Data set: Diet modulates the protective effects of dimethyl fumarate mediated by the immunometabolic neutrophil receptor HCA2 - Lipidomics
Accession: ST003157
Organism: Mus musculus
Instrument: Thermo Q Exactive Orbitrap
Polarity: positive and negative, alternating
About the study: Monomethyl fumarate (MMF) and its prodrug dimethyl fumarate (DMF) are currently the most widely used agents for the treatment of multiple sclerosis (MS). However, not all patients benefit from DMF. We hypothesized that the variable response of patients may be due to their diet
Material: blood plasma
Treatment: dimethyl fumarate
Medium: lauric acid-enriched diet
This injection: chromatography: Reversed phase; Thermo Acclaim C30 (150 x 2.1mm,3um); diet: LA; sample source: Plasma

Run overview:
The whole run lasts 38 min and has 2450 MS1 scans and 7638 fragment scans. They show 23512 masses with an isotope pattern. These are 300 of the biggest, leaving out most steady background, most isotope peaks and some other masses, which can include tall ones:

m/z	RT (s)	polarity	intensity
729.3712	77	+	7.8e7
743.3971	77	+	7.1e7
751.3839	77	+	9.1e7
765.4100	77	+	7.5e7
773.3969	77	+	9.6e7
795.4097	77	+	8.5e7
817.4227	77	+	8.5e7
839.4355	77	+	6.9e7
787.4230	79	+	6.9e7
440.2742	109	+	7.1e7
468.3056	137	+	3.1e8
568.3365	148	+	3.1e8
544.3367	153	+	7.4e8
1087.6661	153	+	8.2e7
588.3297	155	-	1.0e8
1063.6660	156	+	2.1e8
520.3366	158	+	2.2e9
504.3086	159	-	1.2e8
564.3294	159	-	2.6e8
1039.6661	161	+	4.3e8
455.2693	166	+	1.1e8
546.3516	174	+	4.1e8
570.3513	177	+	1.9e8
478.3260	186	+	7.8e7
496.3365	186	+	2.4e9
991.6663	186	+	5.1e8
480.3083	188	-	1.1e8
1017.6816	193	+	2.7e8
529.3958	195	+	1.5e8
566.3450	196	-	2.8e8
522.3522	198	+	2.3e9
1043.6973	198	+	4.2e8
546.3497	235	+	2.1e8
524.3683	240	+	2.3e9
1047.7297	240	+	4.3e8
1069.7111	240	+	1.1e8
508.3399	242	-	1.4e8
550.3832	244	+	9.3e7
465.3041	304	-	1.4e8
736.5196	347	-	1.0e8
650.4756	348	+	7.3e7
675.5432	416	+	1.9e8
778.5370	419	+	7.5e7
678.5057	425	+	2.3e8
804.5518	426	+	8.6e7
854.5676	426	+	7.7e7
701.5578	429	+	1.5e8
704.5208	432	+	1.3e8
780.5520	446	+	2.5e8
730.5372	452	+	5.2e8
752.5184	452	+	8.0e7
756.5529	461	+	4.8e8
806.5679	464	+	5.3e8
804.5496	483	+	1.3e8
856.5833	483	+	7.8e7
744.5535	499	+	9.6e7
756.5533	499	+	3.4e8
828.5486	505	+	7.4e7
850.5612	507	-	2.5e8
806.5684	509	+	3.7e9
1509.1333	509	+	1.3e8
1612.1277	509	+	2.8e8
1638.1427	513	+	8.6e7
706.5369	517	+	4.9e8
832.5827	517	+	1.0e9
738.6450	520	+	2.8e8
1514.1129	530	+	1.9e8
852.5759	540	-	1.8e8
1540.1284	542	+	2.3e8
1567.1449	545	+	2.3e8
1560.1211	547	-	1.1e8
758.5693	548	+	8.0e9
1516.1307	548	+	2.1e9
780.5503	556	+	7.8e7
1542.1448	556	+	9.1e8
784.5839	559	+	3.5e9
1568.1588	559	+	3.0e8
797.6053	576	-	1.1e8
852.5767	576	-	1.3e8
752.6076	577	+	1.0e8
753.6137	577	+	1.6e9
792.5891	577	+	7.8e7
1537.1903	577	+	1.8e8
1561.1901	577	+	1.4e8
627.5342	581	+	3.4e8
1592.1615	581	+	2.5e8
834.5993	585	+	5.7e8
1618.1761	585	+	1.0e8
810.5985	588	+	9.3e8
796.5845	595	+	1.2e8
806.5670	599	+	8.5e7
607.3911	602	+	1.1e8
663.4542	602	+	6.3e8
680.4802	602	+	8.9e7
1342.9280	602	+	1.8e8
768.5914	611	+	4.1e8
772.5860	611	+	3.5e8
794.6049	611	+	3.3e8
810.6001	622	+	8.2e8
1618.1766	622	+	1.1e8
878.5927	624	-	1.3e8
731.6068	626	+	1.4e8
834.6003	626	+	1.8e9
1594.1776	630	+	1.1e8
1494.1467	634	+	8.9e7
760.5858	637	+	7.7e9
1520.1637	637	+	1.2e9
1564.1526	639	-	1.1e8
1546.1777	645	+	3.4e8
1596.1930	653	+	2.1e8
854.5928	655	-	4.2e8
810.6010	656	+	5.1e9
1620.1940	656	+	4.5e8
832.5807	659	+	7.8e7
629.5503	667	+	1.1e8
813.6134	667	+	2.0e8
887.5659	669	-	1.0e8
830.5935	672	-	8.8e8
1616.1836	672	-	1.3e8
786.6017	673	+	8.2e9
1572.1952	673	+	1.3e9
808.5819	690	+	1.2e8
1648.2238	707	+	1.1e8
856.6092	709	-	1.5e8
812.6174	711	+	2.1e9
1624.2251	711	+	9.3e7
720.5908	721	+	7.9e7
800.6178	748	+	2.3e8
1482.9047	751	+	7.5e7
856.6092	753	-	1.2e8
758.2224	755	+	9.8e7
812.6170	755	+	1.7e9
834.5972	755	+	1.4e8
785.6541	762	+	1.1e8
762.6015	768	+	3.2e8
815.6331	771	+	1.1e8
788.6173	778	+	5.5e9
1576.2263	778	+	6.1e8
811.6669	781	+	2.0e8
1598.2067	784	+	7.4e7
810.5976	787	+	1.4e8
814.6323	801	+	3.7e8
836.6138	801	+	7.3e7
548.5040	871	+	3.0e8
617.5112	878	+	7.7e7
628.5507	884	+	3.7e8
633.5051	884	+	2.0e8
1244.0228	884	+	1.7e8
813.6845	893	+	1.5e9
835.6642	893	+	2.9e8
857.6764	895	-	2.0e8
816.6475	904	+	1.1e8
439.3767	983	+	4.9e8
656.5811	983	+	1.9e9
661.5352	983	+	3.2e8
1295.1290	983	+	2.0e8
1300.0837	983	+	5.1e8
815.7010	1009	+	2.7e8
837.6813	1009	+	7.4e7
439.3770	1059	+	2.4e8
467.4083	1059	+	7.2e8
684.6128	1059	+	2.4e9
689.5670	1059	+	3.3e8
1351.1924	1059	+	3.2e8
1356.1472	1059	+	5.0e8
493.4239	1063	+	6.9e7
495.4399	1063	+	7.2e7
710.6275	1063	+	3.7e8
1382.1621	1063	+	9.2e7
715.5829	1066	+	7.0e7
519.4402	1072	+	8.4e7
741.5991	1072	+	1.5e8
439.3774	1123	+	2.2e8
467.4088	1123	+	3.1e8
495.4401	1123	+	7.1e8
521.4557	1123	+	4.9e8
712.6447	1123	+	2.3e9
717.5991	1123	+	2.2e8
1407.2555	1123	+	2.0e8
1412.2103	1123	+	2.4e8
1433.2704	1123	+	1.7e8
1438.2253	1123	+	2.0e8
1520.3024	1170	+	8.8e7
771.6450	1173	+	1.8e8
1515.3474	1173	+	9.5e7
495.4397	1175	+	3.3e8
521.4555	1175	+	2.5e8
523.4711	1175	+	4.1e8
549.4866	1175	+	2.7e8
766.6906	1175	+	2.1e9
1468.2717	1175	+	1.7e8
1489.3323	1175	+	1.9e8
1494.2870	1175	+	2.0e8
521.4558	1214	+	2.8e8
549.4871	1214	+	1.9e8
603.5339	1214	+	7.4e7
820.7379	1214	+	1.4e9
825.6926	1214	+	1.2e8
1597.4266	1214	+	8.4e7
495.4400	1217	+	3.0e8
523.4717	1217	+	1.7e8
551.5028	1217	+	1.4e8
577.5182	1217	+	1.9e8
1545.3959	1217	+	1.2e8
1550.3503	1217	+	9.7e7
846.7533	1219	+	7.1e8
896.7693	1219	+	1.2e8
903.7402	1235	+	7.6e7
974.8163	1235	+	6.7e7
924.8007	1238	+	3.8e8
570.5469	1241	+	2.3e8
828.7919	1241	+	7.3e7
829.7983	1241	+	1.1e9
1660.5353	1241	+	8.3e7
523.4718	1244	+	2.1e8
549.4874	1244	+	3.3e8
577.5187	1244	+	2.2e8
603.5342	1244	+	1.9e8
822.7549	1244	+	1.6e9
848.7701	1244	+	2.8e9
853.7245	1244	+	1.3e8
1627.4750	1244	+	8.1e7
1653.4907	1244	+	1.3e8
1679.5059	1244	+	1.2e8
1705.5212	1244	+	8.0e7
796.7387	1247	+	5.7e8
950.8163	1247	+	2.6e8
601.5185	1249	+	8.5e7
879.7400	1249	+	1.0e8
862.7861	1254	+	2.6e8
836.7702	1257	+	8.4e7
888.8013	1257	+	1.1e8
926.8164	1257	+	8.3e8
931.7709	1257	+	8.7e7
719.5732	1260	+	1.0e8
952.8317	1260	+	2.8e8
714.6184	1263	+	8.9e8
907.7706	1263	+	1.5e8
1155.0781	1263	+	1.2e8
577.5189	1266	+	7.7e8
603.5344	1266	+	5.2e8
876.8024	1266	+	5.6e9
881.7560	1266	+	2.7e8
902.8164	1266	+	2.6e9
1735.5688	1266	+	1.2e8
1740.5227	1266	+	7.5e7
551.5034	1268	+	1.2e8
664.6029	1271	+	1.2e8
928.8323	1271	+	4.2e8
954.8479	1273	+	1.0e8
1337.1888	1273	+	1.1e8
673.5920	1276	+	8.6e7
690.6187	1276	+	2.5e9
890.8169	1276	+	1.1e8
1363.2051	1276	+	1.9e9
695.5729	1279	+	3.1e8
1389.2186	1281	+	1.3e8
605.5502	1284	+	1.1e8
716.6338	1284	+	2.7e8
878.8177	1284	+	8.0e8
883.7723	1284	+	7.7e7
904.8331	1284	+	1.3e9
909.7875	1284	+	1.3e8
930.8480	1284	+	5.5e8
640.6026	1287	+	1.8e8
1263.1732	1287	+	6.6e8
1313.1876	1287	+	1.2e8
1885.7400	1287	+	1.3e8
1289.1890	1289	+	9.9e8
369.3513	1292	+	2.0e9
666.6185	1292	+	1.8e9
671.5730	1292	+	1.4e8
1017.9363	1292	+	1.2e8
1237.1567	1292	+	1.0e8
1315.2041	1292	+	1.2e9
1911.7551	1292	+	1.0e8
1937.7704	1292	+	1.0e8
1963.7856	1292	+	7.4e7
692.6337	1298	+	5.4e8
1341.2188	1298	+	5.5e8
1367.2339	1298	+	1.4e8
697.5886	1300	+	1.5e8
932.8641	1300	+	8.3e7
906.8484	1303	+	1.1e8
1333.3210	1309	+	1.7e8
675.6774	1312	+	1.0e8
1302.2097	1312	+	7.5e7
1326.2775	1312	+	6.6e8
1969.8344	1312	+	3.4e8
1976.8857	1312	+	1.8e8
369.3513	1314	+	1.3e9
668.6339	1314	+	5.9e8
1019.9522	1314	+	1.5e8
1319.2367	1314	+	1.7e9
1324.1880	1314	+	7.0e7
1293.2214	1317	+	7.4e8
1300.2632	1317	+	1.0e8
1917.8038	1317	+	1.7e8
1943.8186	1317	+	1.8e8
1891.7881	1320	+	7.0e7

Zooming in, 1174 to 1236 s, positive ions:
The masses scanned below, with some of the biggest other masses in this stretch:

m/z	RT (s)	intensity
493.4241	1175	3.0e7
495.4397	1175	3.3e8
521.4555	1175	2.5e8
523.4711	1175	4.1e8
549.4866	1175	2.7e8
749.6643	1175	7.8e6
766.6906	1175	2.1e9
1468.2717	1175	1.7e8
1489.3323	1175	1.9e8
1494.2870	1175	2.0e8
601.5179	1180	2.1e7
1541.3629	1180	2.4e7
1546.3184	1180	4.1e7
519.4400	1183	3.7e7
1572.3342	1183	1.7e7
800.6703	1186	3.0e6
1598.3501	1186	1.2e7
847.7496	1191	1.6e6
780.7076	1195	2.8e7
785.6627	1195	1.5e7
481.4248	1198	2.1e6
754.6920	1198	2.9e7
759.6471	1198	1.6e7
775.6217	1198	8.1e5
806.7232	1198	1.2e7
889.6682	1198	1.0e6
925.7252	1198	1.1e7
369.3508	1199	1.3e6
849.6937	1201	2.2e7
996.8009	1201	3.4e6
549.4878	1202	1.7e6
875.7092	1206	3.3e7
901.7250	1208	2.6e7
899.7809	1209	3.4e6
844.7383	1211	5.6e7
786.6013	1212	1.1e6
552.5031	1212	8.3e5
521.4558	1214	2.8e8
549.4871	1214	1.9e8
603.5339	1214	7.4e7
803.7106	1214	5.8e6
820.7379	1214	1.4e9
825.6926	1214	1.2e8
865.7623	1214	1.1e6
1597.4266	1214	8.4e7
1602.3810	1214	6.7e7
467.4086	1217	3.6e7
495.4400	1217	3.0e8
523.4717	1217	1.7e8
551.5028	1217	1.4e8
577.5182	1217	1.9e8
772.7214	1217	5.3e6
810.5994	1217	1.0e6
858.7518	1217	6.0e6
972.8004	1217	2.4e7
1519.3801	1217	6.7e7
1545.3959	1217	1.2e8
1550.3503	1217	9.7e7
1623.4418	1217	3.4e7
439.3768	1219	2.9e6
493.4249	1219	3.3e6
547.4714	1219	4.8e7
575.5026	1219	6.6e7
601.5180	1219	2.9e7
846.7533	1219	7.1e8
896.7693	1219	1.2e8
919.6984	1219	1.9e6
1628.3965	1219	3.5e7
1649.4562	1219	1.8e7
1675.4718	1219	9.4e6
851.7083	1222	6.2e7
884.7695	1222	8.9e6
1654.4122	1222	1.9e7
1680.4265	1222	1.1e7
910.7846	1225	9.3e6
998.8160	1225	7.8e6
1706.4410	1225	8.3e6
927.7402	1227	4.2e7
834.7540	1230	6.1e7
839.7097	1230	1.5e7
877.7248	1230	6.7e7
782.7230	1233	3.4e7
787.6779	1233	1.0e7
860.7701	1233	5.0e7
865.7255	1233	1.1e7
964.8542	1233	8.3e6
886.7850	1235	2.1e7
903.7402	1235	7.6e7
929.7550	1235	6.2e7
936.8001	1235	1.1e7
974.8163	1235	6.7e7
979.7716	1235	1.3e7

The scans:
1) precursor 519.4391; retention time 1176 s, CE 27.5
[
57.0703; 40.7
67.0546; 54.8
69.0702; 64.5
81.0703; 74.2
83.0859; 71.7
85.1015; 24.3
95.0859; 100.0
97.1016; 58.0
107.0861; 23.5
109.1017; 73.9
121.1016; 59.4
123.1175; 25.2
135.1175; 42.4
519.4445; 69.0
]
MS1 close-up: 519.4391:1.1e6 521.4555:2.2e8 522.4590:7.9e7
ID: The ion is C33H59O4+.
Fragment ions:
519.4445 = C33H59O4+ (precursor)
135.1175 = C10H15+
123.1175 = C9H15+
121.1016 = C9H13+
109.1017 = C8H13+
107.0861 = C8H11+
97.1016 = C7H13+
95.0859 = C7H11+
85.1015 = C6H13+
83.0859 = C6H11+
81.0703 = C6H9+
69.0702 = C5H9+
67.0546 = C5H7+
57.0703 = C4H9+

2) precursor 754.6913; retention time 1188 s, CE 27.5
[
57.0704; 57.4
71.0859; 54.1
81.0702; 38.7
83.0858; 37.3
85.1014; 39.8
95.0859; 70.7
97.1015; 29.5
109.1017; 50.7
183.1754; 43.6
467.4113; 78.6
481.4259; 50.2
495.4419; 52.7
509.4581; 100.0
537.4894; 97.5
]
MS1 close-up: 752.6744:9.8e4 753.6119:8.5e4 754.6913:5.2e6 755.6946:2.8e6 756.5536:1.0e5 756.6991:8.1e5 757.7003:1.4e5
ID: [M+NH4]+ of TG 43:0, C46H88O6 (rule-based lipid annotation).
Fragment ions:
537.4894 = C34H65O4+
509.4581 = C32H61O4+
495.4419 = C31H59O4+
481.4259 = C30H57O4+
467.4113 = C29H55O4+
183.1754 = C12H23O+
109.1017 = C8H13+
97.1015 = C7H13+
95.0859 = C7H11+
85.1014 = C6H13+
83.0858 = C6H11+
81.0702 = C6H9+
71.0859 = C5H11+
57.0704 = C4H9+

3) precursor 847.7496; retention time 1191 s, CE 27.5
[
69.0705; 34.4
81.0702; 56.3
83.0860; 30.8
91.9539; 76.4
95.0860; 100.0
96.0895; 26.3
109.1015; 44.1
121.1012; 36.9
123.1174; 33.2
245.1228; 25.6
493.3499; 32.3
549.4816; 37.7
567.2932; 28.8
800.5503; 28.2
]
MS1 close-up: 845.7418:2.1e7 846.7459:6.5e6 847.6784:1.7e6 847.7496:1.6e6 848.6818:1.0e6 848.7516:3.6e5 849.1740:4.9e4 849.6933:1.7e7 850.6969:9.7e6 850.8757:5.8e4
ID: The ion is C52H99N2O6+. This ion alone may not settle the call.
Fragment ions:
549.4816 = C30H65N2O6+
123.1174 = C9H15+
121.1012 = C9H13+
109.1015 = C8H13+
95.0860 = C7H11+
83.0860 = C6H11+
81.0702 = C6H9+
69.0705 = C5H9+

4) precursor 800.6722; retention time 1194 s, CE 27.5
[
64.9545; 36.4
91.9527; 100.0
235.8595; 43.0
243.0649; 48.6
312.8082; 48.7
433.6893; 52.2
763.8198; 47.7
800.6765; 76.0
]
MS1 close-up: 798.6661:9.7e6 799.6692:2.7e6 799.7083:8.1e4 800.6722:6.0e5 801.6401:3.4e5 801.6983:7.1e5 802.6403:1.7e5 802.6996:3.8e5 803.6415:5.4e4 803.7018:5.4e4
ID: Best ion formula, uncertain: C48H91NNaO6+. This ion alone may not settle the call. Much of the strong signal is not assigned to this ion.

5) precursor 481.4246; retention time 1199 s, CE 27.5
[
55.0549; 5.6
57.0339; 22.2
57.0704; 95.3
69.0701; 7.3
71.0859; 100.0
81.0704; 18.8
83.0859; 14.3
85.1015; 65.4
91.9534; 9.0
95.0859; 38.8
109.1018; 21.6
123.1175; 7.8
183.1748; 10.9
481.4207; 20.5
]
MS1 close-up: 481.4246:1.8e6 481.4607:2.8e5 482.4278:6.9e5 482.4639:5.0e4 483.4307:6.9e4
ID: Elutes with scan 2, whose fragments include this mass, so it may be a piece formed before the scan. Going by this scan only: Best ion formula, uncertain: C30H57O4+.
Fragment ions:
183.1748 = C12H23O+
123.1175 = C9H15+
109.1018 = C8H13+
95.0859 = C7H11+
85.1015 = C6H13+
83.0859 = C6H11+
81.0704 = C6H9+
71.0859 = C5H11+
69.0701 = C5H9+
57.0704 = C4H9+
57.0339 = C3H5O+
55.0549 = C4H7+

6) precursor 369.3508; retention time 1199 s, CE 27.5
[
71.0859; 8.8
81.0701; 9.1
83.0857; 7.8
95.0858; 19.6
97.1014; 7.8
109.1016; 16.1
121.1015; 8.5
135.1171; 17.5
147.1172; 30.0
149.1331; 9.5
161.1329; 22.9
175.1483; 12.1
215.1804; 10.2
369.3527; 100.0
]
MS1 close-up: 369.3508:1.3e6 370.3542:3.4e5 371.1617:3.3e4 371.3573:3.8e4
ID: The ion is C27H45+. Class: Steroids and steroid derivatives.
Fragment ions:
369.3527 = C27H45+ (precursor)
215.1804 = C16H23+
175.1483 = C13H19+
161.1329 = C12H17+
149.1331 = C11H17+
147.1172 = C11H15+
135.1171 = C10H15+
121.1015 = C9H13+
109.1016 = C8H13+
97.1014 = C7H13+
95.0858 = C7H11+
83.0857 = C6H11+
81.0701 = C6H9+
71.0859 = C5H11+

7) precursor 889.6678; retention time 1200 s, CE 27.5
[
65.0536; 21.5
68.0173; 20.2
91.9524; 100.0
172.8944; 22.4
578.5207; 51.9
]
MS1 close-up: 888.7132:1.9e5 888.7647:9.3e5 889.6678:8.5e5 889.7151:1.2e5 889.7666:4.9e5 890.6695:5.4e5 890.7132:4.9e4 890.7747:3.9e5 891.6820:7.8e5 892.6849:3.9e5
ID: Best ion formula, uncertain: C55H94KO6+. This ion alone may not settle the call. Much of the strong signal is not assigned to this ion.

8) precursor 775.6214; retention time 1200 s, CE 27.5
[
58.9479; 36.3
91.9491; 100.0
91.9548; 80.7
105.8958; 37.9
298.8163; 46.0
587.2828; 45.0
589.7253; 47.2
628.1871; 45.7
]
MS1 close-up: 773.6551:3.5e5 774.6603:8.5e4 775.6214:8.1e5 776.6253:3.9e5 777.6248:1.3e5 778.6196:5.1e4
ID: Appears at about the same time as scan 2, and together they fit one molecule, C46H88O6, as [M+NH4]+ there and [M+K]+ here. So this ion is probably C46H88KO6+.

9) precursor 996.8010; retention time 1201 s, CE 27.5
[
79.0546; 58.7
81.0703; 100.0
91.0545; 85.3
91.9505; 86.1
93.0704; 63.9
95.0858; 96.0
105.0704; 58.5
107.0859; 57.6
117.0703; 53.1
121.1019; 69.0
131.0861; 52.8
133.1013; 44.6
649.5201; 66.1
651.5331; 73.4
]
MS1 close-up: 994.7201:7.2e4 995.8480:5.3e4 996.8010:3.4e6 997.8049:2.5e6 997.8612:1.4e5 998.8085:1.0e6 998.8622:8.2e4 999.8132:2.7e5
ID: The ion is C65H106NO6+.
Fragment ions:
651.5331 = C43H71O4+
649.5201 = C43H69O4+
133.1013 = C10H13+
131.0861 = C10H11+
121.1019 = C9H13+
117.0703 = C9H9+
107.0859 = C8H11+
105.0704 = C8H9+
95.0858 = C7H11+
93.0704 = C7H9+
91.0545 = C7H7+
81.0703 = C6H9+
79.0546 = C6H7+

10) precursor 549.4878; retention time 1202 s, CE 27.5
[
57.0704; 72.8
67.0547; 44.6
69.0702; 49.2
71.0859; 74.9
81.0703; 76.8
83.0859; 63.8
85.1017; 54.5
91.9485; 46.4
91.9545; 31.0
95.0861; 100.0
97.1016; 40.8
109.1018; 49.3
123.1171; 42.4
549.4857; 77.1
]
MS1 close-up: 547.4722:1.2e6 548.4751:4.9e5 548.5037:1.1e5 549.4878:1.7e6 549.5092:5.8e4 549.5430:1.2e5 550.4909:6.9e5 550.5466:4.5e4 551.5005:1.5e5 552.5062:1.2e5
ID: Likely formula C35H66O5 ([M+H-H2O]+, ion C35H65O4+).
Fragment ions:
549.4857 = C35H65O4+ (precursor)
123.1171 = C9H15+
109.1018 = C8H13+
97.1016 = C7H13+
95.0861 = C7H11+
85.1017 = C6H13+
83.0859 = C6H11+
81.0703 = C6H9+
71.0859 = C5H11+
69.0702 = C5H9+
67.0547 = C5H7+
57.0704 = C4H9+

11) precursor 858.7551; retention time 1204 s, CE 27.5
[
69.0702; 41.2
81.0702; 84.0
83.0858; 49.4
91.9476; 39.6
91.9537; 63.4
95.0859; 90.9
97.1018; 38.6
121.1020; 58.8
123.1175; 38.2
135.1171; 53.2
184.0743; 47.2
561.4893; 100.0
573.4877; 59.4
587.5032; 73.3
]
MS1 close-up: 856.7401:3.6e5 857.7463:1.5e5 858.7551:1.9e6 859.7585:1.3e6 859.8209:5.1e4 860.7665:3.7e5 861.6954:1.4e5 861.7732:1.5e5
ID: Formula only (level 4): ion C54H100NO6+; adduct uncertain.
Fragment ions:
587.5032 = C38H67O4+
573.4877 = C37H65O4+
561.4893 = C36H65O4+
135.1171 = C10H15+
123.1175 = C9H15+
121.1020 = C9H13+
97.1018 = C7H13+
95.0859 = C7H11+
83.0858 = C6H11+
81.0702 = C6H9+
69.0702 = C5H9+

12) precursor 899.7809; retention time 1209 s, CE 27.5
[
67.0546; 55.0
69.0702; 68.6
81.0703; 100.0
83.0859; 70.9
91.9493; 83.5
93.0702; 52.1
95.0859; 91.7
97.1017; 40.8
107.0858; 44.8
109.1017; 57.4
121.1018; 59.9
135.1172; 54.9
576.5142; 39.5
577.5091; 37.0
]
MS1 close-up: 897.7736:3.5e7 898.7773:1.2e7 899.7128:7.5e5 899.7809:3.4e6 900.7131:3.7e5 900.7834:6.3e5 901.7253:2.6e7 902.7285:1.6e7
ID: The ion is C56H103N2O6+. This ion alone may not settle the call.
Fragment ions:
135.1172 = C10H15+
121.1018 = C9H13+
109.1017 = C8H13+
107.0858 = C8H11+
97.1017 = C7H13+
95.0859 = C7H11+
93.0702 = C7H9+
83.0859 = C6H11+
81.0703 = C6H9+
69.0702 = C5H9+
67.0546 = C5H7+

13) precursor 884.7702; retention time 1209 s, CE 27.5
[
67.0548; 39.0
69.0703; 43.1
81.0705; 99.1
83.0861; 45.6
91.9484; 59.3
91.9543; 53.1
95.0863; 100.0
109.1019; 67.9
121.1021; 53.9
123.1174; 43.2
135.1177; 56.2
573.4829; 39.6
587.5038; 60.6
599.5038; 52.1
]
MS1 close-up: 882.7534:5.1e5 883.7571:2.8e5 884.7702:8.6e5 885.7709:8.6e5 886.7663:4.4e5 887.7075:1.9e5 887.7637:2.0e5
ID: Level 3: TG 53:5 | C56H98O6 | [M+NH4]+.
Fragment ions:
599.5038 = C39H67O4+
587.5038 = C38H67O4+
135.1177 = C10H15+
123.1174 = C9H15+
121.1021 = C9H13+
109.1019 = C8H13+
95.0863 = C7H11+
83.0861 = C6H11+
81.0705 = C6H9+
69.0703 = C5H9+
67.0548 = C5H7+

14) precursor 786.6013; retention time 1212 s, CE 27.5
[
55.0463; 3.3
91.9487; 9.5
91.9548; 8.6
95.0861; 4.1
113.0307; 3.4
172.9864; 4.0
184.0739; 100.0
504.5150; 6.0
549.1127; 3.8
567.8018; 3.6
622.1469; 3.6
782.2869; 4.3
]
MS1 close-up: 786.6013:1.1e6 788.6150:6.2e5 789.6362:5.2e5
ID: Lipid: PC 36:2 (C44H84NO8P, [M+H]+). Only the total of carbons and double bonds is known.
Fragment ions:
504.5150 = C34H66NO+
184.0739 = C5H15NO4P+
172.9864 = C2H6O7P+
95.0861 = C7H11+

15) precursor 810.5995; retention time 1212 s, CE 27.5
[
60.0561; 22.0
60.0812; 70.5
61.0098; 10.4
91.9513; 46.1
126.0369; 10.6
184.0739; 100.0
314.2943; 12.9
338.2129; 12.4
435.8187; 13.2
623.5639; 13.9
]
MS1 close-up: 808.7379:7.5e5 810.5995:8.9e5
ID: Level 3: PC 38:4 | C46H84NO8P | [M+H]+.
Fragment ions:
623.5639 = C39H75O5+
184.0739 = C5H15NO4P+
60.0812 = C3H10N+

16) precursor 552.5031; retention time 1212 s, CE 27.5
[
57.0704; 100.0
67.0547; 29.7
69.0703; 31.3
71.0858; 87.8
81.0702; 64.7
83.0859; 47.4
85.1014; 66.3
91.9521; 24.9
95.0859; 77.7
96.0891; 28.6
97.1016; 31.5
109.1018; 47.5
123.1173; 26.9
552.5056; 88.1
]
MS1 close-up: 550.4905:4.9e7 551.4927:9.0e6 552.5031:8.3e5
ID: By mass alone: 123.1173 C9H15+, 109.1018 C8H13+, 97.1016 C7H13+, 95.0859 C7H11+, 85.1014 C6H13+, 83.0859 C6H11+, 81.0702 C6H9+, 71.0858 C5H11+, 69.0703 C5H9+, 67.0547 C5H7+, 57.0704 C4H9+. Tentative formulas, best first: C34H66NO4+ 0.18.

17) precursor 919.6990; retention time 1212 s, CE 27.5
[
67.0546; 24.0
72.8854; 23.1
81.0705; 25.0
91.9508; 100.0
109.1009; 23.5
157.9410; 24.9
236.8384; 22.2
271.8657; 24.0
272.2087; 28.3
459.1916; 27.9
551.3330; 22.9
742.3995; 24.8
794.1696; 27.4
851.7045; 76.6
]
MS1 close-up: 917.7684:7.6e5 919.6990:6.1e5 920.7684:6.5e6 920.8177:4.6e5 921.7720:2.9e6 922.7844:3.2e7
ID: By mass alone: 81.0705 C6H9+, 67.0546 C5H7+.

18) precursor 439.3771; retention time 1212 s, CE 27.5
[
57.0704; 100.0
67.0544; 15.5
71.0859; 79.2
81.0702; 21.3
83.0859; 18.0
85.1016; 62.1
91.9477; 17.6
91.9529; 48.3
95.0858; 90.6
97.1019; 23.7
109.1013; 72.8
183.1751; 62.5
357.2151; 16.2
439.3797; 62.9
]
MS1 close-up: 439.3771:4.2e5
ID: Likely formula C27H52O5 ([M+H-H2O]+, ion C27H51O4+).
Fragment ions:
439.3797 = C27H51O4+ (precursor)
183.1751 = C12H23O+
109.1013 = C8H13+
97.1019 = C7H13+
95.0858 = C7H11+
85.1016 = C6H13+
83.0859 = C6H11+
81.0702 = C6H9+
71.0859 = C5H11+
67.0544 = C5H7+
57.0704 = C4H9+

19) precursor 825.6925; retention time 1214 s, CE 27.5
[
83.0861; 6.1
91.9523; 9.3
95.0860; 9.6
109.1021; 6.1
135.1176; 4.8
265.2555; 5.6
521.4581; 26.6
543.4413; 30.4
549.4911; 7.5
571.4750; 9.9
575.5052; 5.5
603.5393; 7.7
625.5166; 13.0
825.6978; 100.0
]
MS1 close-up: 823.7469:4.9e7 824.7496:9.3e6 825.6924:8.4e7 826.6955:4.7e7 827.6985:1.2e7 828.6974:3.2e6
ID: Likely formula C51H94O6 ([M+Na]+, ion C51H94NaO6+). Class: Glycerolipids.
Fragment ions:
825.6978 = C51H94NaO6+ (precursor)
625.5166 = C39H70NaO4+
265.2555 = C18H33O+
135.1176 = C10H15+
109.1021 = C8H13+
95.0860 = C7H11+
83.0861 = C6H11+

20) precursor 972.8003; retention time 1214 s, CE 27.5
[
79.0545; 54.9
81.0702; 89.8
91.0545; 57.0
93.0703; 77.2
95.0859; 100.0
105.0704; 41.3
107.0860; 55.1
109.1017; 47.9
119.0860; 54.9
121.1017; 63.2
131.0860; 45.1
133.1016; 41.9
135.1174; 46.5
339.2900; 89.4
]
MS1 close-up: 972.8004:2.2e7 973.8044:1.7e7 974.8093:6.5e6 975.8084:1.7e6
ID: triacylglycerol; TG 60:10; C63H102O6; [M+NH4]+.
Fragment ions:
339.2900 = C21H39O3+
135.1174 = C10H15+
133.1016 = C10H13+
131.0860 = C10H11+
121.1017 = C9H13+
119.0860 = C9H11+
109.1017 = C8H13+
107.0860 = C8H11+
105.0704 = C8H9+
95.0859 = C7H11+
93.0703 = C7H9+
91.0545 = C7H7+
81.0702 = C6H9+
79.0545 = C6H7+

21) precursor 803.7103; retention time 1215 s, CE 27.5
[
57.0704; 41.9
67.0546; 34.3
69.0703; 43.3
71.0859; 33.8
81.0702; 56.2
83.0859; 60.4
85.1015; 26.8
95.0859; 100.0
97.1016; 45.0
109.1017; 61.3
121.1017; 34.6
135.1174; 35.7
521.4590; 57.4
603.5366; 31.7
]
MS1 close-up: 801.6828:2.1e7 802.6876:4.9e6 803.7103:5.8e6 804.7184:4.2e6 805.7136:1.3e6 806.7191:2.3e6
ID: Appears at about the same time as scan 19, and together they fit one molecule, C51H94O6, as [M+Na]+ there and [M+H]+ here. The ion is then C51H95O6+.
Fragment ions:
603.5366 = C39H71O4+
521.4590 = C33H61O4+
135.1174 = C10H15+
121.1017 = C9H13+
109.1017 = C8H13+
97.1016 = C7H13+
95.0859 = C7H11+
85.1015 = C6H13+
83.0859 = C6H11+
81.0702 = C6H9+
71.0859 = C5H11+
69.0703 = C5H9+
67.0546 = C5H7+
57.0704 = C4H9+

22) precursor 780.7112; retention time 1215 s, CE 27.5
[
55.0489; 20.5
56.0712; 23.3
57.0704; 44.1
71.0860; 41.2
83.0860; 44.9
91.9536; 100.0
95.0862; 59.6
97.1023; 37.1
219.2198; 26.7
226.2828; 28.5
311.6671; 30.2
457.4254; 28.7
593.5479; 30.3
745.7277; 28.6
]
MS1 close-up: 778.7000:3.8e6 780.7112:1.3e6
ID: By mass alone: 97.1023 C7H13+, 95.0862 C7H11+, 83.0860 C6H11+, 71.0860 C5H11+, 57.0704 C4H9+.

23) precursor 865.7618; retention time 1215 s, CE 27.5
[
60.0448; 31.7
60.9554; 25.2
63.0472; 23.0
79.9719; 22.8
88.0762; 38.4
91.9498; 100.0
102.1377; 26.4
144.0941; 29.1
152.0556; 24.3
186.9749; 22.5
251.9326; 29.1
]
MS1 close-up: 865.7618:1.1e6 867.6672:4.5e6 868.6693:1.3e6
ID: By mass alone: 88.0762 C4H10NO+, 60.0448 C2H6NO+.

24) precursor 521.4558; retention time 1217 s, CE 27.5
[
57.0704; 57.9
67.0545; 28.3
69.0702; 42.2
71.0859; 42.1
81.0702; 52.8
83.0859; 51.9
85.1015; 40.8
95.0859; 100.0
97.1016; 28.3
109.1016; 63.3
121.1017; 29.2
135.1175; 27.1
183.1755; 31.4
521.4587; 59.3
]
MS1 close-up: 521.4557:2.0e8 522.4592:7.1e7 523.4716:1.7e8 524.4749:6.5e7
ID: Likely formula C33H62O5 ([M+H-H2O]+, ion C33H61O4+).
Fragment ions:
521.4587 = C33H61O4+ (precursor)
183.1755 = C12H23O+
135.1175 = C10H15+
121.1017 = C9H13+
109.1016 = C8H13+
97.1016 = C7H13+
95.0859 = C7H11+
85.1015 = C6H13+
83.0859 = C6H11+
81.0702 = C6H9+
71.0859 = C5H11+
69.0702 = C5H9+
67.0545 = C5H7+
57.0704 = C4H9+

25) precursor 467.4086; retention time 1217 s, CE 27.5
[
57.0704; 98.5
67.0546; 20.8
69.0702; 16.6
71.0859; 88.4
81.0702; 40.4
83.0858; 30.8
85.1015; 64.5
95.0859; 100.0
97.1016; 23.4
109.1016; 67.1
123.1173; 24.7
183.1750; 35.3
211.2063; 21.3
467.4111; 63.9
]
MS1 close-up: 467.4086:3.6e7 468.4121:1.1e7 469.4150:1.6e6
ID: Best ion formula, uncertain: C29H55O4+.
Fragment ions:
467.4111 = C29H55O4+ (precursor)
211.2063 = C14H27O+
183.1750 = C12H23O+
123.1173 = C9H15+
109.1016 = C8H13+
97.1016 = C7H13+
95.0859 = C7H11+
85.1015 = C6H13+
83.0858 = C6H11+
81.0702 = C6H9+
71.0859 = C5H11+
69.0702 = C5H9+
67.0546 = C5H7+
57.0704 = C4H9+

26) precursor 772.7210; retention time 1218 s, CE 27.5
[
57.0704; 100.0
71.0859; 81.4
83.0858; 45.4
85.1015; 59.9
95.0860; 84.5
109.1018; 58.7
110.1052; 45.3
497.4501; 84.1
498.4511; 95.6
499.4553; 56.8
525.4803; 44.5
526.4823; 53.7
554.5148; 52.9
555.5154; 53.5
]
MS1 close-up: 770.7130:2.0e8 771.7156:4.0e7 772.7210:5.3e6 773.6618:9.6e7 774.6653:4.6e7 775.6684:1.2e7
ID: By mass alone: 109.1018 C8H13+, 95.0860 C7H11+, 85.1015 C6H13+, 83.0858 C6H11+, 71.0859 C5H11+, 57.0704 C4H9+.

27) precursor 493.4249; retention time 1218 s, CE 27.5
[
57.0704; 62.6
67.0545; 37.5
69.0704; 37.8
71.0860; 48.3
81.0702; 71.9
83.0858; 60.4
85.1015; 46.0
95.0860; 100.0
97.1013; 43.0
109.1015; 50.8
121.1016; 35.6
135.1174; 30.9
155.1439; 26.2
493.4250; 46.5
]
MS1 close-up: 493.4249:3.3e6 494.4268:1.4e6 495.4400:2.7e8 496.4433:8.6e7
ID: Best ion formula, uncertain: C31H57O4+.
Fragment ions:
493.4250 = C31H57O4+ (precursor)
155.1439 = C10H19O+
135.1174 = C10H15+
121.1016 = C9H13+
109.1015 = C8H13+
97.1013 = C7H13+
95.0860 = C7H11+
85.1015 = C6H13+
83.0858 = C6H11+
81.0702 = C6H9+
71.0860 = C5H11+
69.0704 = C5H9+
67.0545 = C5H7+
57.0704 = C4H9+

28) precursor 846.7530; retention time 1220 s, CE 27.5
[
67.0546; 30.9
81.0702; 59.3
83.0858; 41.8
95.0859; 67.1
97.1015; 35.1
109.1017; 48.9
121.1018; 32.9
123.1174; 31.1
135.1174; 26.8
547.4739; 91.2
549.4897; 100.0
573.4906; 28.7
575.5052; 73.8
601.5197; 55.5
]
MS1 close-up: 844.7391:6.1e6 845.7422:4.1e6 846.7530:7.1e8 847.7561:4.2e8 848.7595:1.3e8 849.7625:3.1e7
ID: Lipid: TG 50:3 (C53H96O6, [M+NH4]+).
Fragment ions:
601.5197 = C39H69O4+
575.5052 = C37H67O4+
573.4906 = C37H65O4+
549.4897 = C35H65O4+
547.4739 = C35H63O4+
135.1174 = C10H15+
123.1174 = C9H15+
121.1018 = C9H13+
109.1017 = C8H13+
97.1015 = C7H13+
95.0859 = C7H11+
83.0858 = C6H11+
81.0702 = C6H9+
67.0546 = C5H7+

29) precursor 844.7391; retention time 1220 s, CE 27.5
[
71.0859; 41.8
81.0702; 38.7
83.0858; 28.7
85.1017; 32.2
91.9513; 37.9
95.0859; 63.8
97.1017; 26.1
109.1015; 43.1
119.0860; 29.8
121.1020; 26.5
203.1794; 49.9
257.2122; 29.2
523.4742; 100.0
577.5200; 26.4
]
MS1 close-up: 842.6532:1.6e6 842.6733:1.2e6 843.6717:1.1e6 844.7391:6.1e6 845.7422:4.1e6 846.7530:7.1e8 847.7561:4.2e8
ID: Level 3: TG 50:4 | C53H94O6 | [M+NH4]+.
Fragment ions:
577.5200 = C37H69O4+
523.4742 = C33H63O4+
257.2122 = C15H29O3+
203.1794 = C15H23+
121.1020 = C9H13+
119.0860 = C9H11+
109.1015 = C8H13+
97.1017 = C7H13+
95.0859 = C7H11+
85.1017 = C6H13+
83.0858 = C6H11+
81.0702 = C6H9+
71.0859 = C5H11+

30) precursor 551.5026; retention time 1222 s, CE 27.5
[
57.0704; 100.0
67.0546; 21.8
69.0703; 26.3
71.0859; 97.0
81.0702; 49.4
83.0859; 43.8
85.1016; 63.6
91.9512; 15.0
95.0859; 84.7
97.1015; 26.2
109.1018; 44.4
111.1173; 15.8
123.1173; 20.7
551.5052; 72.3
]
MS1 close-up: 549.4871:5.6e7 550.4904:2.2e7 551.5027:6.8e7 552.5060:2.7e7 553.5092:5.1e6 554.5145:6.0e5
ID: The ion is C35H67O4+.
Fragment ions:
551.5052 = C35H67O4+ (precursor)
123.1173 = C9H15+
111.1173 = C8H15+
109.1018 = C8H13+
97.1015 = C7H13+
95.0859 = C7H11+
85.1016 = C6H13+
83.0859 = C6H11+
81.0702 = C6H9+
71.0859 = C5H11+
69.0703 = C5H9+
67.0546 = C5H7+
57.0704 = C4H9+

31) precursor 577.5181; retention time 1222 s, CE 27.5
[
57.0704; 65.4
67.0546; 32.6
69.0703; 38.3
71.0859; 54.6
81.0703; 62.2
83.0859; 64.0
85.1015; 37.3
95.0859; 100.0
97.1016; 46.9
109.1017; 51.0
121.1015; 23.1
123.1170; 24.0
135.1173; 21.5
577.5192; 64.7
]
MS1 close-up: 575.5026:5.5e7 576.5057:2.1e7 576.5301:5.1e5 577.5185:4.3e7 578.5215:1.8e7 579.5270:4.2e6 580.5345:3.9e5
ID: The ion is C37H69O4+.
Fragment ions:
577.5192 = C37H69O4+ (precursor)
135.1173 = C10H15+
123.1170 = C9H15+
121.1015 = C9H13+
109.1017 = C8H13+
97.1016 = C7H13+
95.0859 = C7H11+
85.1015 = C6H13+
83.0859 = C6H11+
81.0703 = C6H9+
71.0859 = C5H11+
69.0703 = C5H9+
67.0546 = C5H7+
57.0704 = C4H9+

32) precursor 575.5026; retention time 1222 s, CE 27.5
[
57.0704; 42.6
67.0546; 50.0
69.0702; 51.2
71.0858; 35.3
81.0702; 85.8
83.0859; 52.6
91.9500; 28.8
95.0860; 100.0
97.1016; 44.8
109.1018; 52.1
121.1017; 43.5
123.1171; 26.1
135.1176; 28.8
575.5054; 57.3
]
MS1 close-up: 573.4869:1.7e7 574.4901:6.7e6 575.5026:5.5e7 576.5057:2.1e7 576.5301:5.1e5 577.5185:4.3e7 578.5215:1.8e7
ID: The ion is C37H67O4+.
Fragment ions:
575.5054 = C37H67O4+ (precursor)
135.1176 = C10H15+
123.1171 = C9H15+
121.1017 = C9H13+
109.1018 = C8H13+
97.1016 = C7H13+
95.0860 = C7H11+
83.0859 = C6H11+
81.0702 = C6H9+
71.0858 = C5H11+
69.0702 = C5H9+
67.0546 = C5H7+
57.0704 = C4H9+

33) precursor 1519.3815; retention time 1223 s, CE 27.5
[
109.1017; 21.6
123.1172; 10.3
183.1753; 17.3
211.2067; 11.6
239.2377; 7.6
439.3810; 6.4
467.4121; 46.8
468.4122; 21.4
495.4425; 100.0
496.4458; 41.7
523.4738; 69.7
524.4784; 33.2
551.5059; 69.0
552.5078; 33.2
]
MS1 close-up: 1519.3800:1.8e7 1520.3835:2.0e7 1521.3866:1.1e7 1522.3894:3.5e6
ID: Best ion formula, uncertain: C94H184NO12+. This ion alone may not settle the call.

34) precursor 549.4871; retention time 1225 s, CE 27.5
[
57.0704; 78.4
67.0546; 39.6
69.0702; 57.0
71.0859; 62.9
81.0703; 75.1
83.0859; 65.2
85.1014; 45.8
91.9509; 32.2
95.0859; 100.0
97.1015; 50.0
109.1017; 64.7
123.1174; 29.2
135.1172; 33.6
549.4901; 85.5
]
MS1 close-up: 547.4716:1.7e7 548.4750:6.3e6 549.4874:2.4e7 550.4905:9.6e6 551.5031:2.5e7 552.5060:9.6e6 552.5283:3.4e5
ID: Likely formula C35H66O5 ([M+H-H2O]+, ion C35H65O4+).
Fragment ions:
549.4901 = C35H65O4+ (precursor)
135.1172 = C10H15+
123.1174 = C9H15+
109.1017 = C8H13+
97.1015 = C7H13+
95.0859 = C7H11+
85.1014 = C6H13+
83.0859 = C6H11+
81.0703 = C6H9+
71.0859 = C5H11+
69.0702 = C5H9+
67.0546 = C5H7+
57.0704 = C4H9+

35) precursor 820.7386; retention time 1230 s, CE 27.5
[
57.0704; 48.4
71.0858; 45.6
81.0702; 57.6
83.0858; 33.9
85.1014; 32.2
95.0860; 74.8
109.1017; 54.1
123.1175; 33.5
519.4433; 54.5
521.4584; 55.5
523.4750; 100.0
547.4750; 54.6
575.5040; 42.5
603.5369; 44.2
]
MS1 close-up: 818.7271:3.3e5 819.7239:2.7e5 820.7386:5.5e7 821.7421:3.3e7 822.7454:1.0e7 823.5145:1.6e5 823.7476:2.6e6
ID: This mass peaks at the same time as that of scan 19, and the two masses fit one molecule, C51H94O6, as [M+Na]+ there and [M+NH4]+ here. Lipid: TG 48:2 (C51H94O6, [M+NH4]+).
Fragment ions:
603.5369 = C39H71O4+
575.5040 = C37H67O4+
547.4750 = C35H63O4+
523.4750 = C33H63O4+
521.4584 = C33H61O4+
519.4433 = C33H59O4+
123.1175 = C9H15+
109.1017 = C8H13+
95.0860 = C7H11+
85.1014 = C6H13+
83.0858 = C6H11+
81.0702 = C6H9+
71.0858 = C5H11+
57.0704 = C4H9+

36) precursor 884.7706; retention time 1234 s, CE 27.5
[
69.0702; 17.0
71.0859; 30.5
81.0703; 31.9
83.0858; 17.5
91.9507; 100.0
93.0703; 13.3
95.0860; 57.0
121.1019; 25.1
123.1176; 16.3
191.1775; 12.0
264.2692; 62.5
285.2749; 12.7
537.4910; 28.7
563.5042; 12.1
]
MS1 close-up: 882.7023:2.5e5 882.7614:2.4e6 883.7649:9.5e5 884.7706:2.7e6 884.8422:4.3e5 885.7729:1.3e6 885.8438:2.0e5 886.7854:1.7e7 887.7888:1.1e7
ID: Best ion formula, uncertain: C56H102NO6+.
Fragment ions:
563.5042 = C36H67O4+
537.4910 = C34H65O4+
264.2692 = C18H34N+
123.1176 = C9H15+
121.1019 = C9H13+
95.0860 = C7H11+
93.0703 = C7H9+
83.0858 = C6H11+
81.0703 = C6H9+
71.0859 = C5H11+
69.0702 = C5H9+

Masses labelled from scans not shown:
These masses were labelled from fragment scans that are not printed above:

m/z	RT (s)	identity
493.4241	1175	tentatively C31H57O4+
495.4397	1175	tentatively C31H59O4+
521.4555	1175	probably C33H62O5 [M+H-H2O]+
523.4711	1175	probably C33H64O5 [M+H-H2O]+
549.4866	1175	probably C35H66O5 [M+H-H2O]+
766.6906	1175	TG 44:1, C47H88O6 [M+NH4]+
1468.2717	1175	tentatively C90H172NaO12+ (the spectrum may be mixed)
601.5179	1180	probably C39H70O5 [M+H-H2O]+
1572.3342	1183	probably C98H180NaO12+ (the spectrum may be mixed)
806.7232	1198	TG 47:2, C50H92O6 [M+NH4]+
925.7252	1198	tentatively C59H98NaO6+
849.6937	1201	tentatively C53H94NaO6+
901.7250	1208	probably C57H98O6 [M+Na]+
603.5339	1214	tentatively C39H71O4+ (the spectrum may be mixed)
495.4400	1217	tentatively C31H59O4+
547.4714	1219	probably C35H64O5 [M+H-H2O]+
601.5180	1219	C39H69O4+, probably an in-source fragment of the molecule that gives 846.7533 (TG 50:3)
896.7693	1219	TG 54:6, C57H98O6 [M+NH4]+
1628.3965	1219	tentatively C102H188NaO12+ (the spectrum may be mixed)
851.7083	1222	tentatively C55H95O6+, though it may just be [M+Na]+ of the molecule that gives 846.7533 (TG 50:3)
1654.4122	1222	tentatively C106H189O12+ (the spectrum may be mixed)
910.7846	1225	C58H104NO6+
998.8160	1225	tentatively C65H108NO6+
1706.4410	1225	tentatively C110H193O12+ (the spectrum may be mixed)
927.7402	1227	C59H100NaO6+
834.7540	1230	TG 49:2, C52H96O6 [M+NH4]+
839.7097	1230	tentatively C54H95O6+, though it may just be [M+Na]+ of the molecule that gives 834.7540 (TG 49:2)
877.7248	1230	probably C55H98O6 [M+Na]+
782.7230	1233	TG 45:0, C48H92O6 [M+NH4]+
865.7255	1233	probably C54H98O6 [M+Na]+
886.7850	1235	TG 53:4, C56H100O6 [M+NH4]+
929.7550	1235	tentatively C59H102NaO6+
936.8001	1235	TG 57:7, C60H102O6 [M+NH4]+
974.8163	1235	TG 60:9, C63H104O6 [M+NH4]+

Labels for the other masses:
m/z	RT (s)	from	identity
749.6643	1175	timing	probably [M+H]+ of the molecule that gives 766.6906 (TG 44:1)
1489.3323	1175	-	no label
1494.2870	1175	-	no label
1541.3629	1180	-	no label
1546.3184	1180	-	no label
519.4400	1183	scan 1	C33H59O4+
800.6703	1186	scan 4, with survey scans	probably an isotope peak of 797.6614, and not the ion that its scan alone suggests
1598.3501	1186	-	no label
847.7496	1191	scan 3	probably C52H99N2O6+
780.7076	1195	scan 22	no label
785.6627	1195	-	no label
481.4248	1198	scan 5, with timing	C30H57O4+, probably an in-source fragment of the molecule that gives 754.6920 (TG 43:0)
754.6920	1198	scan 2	TG 43:0, C46H88O6 [M+NH4]+
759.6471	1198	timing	probably [M+Na]+ of the molecule that gives 754.6920 (TG 43:0)
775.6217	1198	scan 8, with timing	probably [M+K]+ of the molecule that gives 754.6920 (TG 43:0)
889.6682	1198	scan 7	tentatively C55H94KO6+ (the spectrum may be mixed)
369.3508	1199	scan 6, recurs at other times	C27H45+ (perhaps background, or a peak's tail)
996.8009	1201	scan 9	C65H106NO6+
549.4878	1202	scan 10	probably C35H66O5 [M+H-H2O]+
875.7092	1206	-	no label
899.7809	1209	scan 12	probably C56H103N2O6+
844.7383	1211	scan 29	TG 50:4, C53H94O6 [M+NH4]+
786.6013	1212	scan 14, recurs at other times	PC 36:2, C44H84NO8P [M+H]+ (perhaps background, or a peak's tail)
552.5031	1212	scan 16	no label
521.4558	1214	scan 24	probably C33H62O5 [M+H-H2O]+
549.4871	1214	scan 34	probably C35H66O5 [M+H-H2O]+
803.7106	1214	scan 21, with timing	probably [M+H]+ of the molecule that gives 820.7379 (TG 48:2)
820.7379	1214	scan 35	TG 48:2, C51H94O6 [M+NH4]+
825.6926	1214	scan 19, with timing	probably [M+Na]+ of the molecule that gives 820.7379 (TG 48:2)
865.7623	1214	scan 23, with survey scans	probably an isotope peak of 862.7632
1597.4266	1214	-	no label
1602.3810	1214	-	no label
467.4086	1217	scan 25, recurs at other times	tentatively C29H55O4+ (perhaps background, or a peak's tail)
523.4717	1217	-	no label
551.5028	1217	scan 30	C35H67O4+
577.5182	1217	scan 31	C37H69O4+
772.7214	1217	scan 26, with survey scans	probably an isotope peak of 768.7072
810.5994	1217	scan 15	PC 38:4, C46H84NO8P [M+H]+
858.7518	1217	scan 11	C54H100NO6+
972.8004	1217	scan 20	TG 60:10, C63H102O6 [M+NH4]+
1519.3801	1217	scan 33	tentatively C94H184NO12+
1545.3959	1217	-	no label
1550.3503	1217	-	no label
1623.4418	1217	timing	probably [2M+NH4]+ of the molecule that gives 820.7379 (TG 48:2)
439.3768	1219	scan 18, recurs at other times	probably C27H52O5 [M+H-H2O]+ (perhaps background, or a peak's tail)
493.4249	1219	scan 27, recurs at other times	tentatively C31H57O4+ (perhaps background, or a peak's tail)
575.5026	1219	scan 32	C37H67O4+
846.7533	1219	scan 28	TG 50:3, C53H96O6 [M+NH4]+
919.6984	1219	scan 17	no label
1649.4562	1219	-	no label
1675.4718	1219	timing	probably [2M+NH4]+ of the molecule that gives 846.7533 (TG 50:3)
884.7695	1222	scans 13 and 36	TG 53:5, C56H98O6 [M+NH4]+
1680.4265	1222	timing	probably [2M+Na]+ of the molecule that gives 846.7533 (TG 50:3)
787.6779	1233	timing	probably [M+Na]+ of the molecule that gives 782.7230 (TG 45:0)
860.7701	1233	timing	probably [M+NH4]+ of the molecule that gives 865.7255 (C54H98O6)
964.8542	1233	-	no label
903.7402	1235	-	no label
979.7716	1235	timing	probably [M+Na]+ of the molecule that gives 974.8163 (TG 60:9)

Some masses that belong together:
- At 1175 s, 2 masses probably come from one molecule, TG 44:1 (C47H88O6): 766.6906 [M+NH4]+ and 749.6643 [M+H]+.
- At 1198 s, 4 masses probably come from one molecule, TG 43:0 (C46H88O6): 754.6920 [M+NH4]+, 759.6471 [M+Na]+, 775.6217 [M+K]+ and 481.4248 fragment.
- At 1214 s, 4 masses probably come from one molecule, TG 48:2 (C51H94O6): 820.7379 [M+NH4]+, 803.7106 [M+H]+, 825.6926 [M+Na]+ and 1623.4418 [2M+NH4]+.
- At 1219 s, 4 masses probably come from one molecule, TG 50:3 (C53H96O6): 846.7533 [M+NH4]+, 1680.4265 [2M+Na]+, 1675.4718 [2M+NH4]+ and 601.5180 fragment.
- At 1233 s, 2 masses probably come from one molecule, TG 45:0 (C48H92O6): 782.7230 [M+NH4]+ and 787.6779 [M+Na]+.
- At 1233 s, 2 masses probably come from one molecule, C54H98O6: 865.7255 [M+Na]+ and 860.7701 [M+NH4]+.
- At 1235 s, 2 masses probably come from one molecule, TG 60:9 (C63H104O6): 974.8163 [M+NH4]+ and 979.7716 [M+Na]+.